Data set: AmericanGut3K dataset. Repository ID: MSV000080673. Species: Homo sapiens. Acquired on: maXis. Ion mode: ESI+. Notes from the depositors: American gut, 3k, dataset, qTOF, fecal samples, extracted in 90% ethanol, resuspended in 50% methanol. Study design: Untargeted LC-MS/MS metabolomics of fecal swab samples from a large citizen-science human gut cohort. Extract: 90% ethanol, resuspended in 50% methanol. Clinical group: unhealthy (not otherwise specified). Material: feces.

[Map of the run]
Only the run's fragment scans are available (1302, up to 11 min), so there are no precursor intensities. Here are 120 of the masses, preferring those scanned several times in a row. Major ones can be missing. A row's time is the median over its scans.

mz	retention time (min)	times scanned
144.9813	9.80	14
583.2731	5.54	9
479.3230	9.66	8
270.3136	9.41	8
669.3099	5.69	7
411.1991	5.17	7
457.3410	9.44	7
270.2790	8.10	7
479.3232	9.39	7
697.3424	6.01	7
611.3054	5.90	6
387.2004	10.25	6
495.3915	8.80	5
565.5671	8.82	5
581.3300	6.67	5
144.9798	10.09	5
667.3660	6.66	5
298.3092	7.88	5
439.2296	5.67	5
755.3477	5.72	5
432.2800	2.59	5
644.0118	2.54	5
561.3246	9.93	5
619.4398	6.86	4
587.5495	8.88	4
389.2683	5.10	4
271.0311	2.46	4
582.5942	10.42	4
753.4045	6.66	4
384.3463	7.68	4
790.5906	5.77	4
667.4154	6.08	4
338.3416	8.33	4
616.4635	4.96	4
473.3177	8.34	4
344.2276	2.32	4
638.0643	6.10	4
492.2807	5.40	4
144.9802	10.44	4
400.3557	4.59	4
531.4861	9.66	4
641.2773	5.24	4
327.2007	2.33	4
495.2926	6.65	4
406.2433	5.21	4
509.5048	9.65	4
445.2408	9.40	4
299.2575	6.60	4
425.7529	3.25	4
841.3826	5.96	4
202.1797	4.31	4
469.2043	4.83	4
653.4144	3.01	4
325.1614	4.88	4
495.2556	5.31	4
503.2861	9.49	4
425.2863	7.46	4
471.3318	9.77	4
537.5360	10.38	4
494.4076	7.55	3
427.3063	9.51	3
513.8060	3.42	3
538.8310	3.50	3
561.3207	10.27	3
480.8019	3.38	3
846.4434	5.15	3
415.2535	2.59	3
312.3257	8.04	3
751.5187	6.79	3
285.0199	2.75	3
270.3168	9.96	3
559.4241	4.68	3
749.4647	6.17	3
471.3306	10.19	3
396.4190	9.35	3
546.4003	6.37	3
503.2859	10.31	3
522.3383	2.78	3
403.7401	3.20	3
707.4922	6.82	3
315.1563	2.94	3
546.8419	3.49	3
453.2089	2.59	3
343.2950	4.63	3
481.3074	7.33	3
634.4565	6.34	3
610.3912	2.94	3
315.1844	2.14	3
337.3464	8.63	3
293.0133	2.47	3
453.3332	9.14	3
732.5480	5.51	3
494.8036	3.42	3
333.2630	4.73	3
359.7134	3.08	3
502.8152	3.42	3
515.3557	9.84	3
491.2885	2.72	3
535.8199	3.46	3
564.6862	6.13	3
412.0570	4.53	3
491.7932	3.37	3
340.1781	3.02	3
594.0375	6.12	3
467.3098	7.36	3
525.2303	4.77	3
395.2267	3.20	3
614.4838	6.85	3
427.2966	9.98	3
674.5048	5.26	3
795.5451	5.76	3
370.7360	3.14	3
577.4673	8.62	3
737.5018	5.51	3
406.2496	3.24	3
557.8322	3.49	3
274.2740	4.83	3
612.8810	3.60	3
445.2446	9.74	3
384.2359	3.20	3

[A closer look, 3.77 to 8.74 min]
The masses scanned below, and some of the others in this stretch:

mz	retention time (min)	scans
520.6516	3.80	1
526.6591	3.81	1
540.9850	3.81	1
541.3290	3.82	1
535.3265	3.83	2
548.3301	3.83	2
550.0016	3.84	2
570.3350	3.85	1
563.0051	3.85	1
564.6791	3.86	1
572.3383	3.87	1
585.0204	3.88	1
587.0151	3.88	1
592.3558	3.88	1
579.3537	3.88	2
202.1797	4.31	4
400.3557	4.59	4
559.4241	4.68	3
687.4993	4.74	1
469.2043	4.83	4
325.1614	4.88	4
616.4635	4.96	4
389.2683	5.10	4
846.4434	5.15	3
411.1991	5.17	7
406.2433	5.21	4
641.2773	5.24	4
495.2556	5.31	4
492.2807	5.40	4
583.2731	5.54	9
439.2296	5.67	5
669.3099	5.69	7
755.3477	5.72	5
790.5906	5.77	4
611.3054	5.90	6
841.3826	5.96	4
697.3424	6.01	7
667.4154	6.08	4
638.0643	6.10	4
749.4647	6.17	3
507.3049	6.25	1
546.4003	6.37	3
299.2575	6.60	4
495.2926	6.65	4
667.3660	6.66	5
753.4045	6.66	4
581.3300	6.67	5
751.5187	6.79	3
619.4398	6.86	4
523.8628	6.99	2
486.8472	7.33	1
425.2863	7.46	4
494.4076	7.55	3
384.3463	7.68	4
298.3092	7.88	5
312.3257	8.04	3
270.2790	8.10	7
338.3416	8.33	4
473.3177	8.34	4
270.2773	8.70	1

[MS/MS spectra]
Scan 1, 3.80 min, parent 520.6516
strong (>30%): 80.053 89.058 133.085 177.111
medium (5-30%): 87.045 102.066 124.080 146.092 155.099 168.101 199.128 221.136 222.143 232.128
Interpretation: Fragments with one fitting formula: 146.092 C5H12N3O2+, 89.058 C4H9O2+, 87.045 C4H7O2+. No confident formula. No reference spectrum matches.

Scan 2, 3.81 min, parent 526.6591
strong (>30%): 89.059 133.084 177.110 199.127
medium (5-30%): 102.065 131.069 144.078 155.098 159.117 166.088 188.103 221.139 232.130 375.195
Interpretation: Fragments with one fitting formula: 159.117 C12H15+, 102.065 C3H8N3O+, 89.059 C4H9O2+. No confident formula. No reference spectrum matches.

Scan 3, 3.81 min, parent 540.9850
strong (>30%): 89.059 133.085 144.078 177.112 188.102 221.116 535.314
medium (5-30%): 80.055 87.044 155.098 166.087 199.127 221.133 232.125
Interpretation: Fragments with one fitting formula: 166.087 C9H12NO2+, 89.059 C4H9O2+, 87.044 C4H7O2+. No confident formula. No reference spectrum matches.

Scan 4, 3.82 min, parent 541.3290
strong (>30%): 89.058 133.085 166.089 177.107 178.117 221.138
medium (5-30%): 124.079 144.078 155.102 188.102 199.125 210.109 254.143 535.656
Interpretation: No confident formula. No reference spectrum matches.

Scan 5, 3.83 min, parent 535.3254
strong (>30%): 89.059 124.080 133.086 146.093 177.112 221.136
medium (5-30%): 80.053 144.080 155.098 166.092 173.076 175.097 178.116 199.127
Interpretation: Fragments with one fitting formula: 144.080 C10H10N+, 133.086 C6H13O3+, 89.059 C4H9O2+. No confident formula. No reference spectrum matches.

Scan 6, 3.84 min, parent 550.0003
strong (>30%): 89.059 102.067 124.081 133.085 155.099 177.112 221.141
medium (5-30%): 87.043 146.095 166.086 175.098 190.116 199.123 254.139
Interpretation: Fragments with one fitting formula: 89.059 C4H9O2+, 87.043 C4H7O2+. No confident formula. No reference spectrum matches.

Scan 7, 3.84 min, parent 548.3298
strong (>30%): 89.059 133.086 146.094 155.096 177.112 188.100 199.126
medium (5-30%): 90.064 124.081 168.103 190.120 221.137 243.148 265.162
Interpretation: Tentatively O=C(O)CCOCCOCCOCCOCCOCCOCCOCCOCCOCCOCCO (C23H46O13, [M+NH4]+). This scan alone may not settle the call. Confidence 0.61.
Ranked candidates for C23H46O13 [M+NH4]+:
- O=C(O)CCOCCOCCOCCOCCOCCOCCOCCOCCOCCOCCO, p=0.61
- not listed, p=0.39
Assigned peaks:
- 89.059 C4H9O2+
- 133.086 C6H13O3+
- 221.137 C10H21O5+

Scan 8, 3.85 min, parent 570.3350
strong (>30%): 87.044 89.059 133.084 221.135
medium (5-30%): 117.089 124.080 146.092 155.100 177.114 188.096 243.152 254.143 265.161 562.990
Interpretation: Fragments with one fitting formula: 146.092 C5H12N3O2+, 89.059 C4H9O2+, 87.044 C4H7O2+. No confident formula. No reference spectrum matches.

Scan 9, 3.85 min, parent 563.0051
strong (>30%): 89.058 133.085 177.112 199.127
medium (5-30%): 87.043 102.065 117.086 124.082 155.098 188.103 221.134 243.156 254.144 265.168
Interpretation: Fragments with one fitting formula: 102.065 C3H8N3O+, 87.043 C4H7O2+. No confident formula. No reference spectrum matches.

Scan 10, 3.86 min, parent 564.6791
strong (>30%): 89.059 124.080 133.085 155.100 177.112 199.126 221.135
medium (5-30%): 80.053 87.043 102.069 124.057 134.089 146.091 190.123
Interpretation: Fragments with one fitting formula: 146.091 C5H12N3O2+, 89.059 C4H9O2+, 87.043 C4H7O2+. No confident formula. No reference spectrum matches.

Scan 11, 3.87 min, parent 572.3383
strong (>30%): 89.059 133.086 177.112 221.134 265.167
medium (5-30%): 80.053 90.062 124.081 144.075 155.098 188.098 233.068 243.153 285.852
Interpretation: [M+H]+ of C24H49N3O12, probably [N-]=[N+]=NCCOCCOCCOCCOCCOCCOCCOCCOCCOCCOCCOCCO. This scan alone may not settle the call. Confidence 0.76.
Ranked candidates for C24H49N3O12 [M+H]+:
- [N-]=[N+]=NCCOCCOCCOCCOCCOCCOCCOCCOCCOCCOCCOCCO, p=0.76
- not listed, p=0.24
Assigned peaks:
- 89.059 C4H9O2+
- 133.086 C6H13O3+
- 233.068 C12H11NO4+•
- 265.167 C15H23NO3+•

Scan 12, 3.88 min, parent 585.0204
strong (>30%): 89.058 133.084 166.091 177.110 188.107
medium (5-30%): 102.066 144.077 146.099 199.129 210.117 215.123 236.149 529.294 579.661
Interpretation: Fragments with one fitting formula: 102.066 C3H8N3O+. No confident formula. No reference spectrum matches.

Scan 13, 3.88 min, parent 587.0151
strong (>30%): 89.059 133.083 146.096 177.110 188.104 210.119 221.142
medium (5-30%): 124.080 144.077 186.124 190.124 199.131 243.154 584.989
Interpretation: Fragments with one fitting formula: 146.096 C10H12N+, 89.059 C4H9O2+. No confident formula. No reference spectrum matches.

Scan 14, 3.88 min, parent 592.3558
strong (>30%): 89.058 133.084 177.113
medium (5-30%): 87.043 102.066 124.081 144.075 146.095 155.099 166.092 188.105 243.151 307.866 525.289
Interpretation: Fragments with one fitting formula: 102.066 C3H8N3O+, 87.043 C4H7O2+. No confident formula. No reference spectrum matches.

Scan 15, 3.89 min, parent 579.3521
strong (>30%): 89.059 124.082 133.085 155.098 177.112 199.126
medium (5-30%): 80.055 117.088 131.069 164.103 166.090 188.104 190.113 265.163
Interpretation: Best ion formula, uncertain: C32H51O9+. This scan alone may not settle the call. Confidence 0.86.
Assigned peaks:
- 131.069 C6H11O3+
- 265.163 C12H25O6+

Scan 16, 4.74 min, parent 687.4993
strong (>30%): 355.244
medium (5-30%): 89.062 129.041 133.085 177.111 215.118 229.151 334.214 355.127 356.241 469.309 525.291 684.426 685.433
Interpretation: C36H72NaO10+; most likely C18H36O5 as [2M+Na]+. No structure assigned. This ion alone may not settle the call. Confidence 0.90.
Assigned peaks:
- 334.214 C20H30O4+•
- 355.244 C18H36NaO5+

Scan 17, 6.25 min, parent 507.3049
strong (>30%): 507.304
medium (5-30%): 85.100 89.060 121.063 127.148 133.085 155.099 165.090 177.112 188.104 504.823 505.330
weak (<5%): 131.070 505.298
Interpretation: Fragments with one fitting formula: 127.148 C9H19+, 89.060 C4H9O2+, 85.100 C6H13+. Ranked ion formulas (unconfirmed): C23H49NaO8P+, score 0.08. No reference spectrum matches.

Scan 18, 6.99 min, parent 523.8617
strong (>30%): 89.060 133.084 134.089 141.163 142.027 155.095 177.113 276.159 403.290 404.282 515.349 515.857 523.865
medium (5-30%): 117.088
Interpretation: Fragments with one fitting formula: 141.163 C10H21+, 89.060 C4H9O2+. No confident formula. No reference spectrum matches.

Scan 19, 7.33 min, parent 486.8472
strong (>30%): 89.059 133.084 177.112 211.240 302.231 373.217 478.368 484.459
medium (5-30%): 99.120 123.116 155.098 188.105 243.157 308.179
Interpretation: Fragments with one fitting formula: 123.116 C9H15+, 89.059 C4H9O2+. No confident formula. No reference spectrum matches.

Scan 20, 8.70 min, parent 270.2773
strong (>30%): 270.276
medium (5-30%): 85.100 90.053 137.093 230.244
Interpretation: Best ion formula, uncertain: C17H36NO+. This scan alone may not settle the call.

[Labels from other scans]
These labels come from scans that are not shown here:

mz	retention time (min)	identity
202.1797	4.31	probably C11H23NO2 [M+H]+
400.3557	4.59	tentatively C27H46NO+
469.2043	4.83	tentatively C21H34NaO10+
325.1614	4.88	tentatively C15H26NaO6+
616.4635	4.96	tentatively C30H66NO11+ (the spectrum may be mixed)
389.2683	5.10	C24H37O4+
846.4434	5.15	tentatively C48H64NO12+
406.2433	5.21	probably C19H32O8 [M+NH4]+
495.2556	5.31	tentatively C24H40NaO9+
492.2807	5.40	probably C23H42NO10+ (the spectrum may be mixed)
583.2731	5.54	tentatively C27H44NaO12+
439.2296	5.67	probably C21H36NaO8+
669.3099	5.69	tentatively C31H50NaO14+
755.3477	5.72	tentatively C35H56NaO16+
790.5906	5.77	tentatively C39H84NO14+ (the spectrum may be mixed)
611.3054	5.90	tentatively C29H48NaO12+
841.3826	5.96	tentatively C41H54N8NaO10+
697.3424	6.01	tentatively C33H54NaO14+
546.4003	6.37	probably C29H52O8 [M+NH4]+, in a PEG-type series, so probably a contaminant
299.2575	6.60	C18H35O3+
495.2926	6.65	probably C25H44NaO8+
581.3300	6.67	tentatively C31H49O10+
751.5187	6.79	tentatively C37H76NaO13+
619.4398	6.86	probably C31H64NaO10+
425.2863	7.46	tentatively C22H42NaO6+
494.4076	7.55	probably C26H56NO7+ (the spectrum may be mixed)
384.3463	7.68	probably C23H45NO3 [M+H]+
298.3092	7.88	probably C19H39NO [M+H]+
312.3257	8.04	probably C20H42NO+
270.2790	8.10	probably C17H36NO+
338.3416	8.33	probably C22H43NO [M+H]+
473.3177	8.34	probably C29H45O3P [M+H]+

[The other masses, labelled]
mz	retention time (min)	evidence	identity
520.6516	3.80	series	likely an ethoxylated polymer, one of a series 44.026 Da apart in neutral mass
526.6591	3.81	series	likely an ethoxylated polymer, one of a series 44.026 Da apart in neutral mass
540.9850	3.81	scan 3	unknown
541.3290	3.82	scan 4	unknown
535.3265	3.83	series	likely an ethoxylated polymer, one of a series 44.026 Da apart in neutral mass
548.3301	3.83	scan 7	tentatively O=C(O)CCOCCOCCOCCOCCOCCOCCOCCOCCOCCOCCO, C23H46O13 [M+NH4]+, usually a lab contaminant
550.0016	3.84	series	likely an ethoxylated polymer, one of a series 44.026 Da apart in neutral mass
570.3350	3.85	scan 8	unknown
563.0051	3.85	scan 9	unknown
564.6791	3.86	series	likely an ethoxylated polymer, one of a series 44.026 Da apart in neutral mass
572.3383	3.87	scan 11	likely [N-]=[N+]=NCCOCCOCCOCCOCCOCCOCCOCCOCCOCCOCCOCCO, C24H49N3O12 [M+H]+, usually a lab contaminant
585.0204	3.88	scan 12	unknown
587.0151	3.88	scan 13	unknown
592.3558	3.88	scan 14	unknown
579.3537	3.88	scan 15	tentatively C32H51O9+, in a PEG-type series, so probably a contaminant
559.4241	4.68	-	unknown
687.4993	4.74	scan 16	probably C18H36O5 [2M+Na]+
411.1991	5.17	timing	probably [M+Na]+ of the molecule that gives 406.2433 (C19H32O8)
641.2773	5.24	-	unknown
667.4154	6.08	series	likely an ethoxylated polymer, one of a series 44.026 Da apart in neutral mass
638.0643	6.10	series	likely an ethoxylated polymer, one of a series 44.026 Da apart in neutral mass
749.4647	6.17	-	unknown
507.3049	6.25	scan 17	unknown
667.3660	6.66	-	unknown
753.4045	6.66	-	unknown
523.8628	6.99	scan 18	unknown
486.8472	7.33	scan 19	unknown
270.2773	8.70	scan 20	tentatively C17H36NO+

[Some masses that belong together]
- At 5.21 min, 2 masses probably come from one molecule, C19H32O8: 406.2433 [M+NH4]+ and 411.1991 [M+Na]+.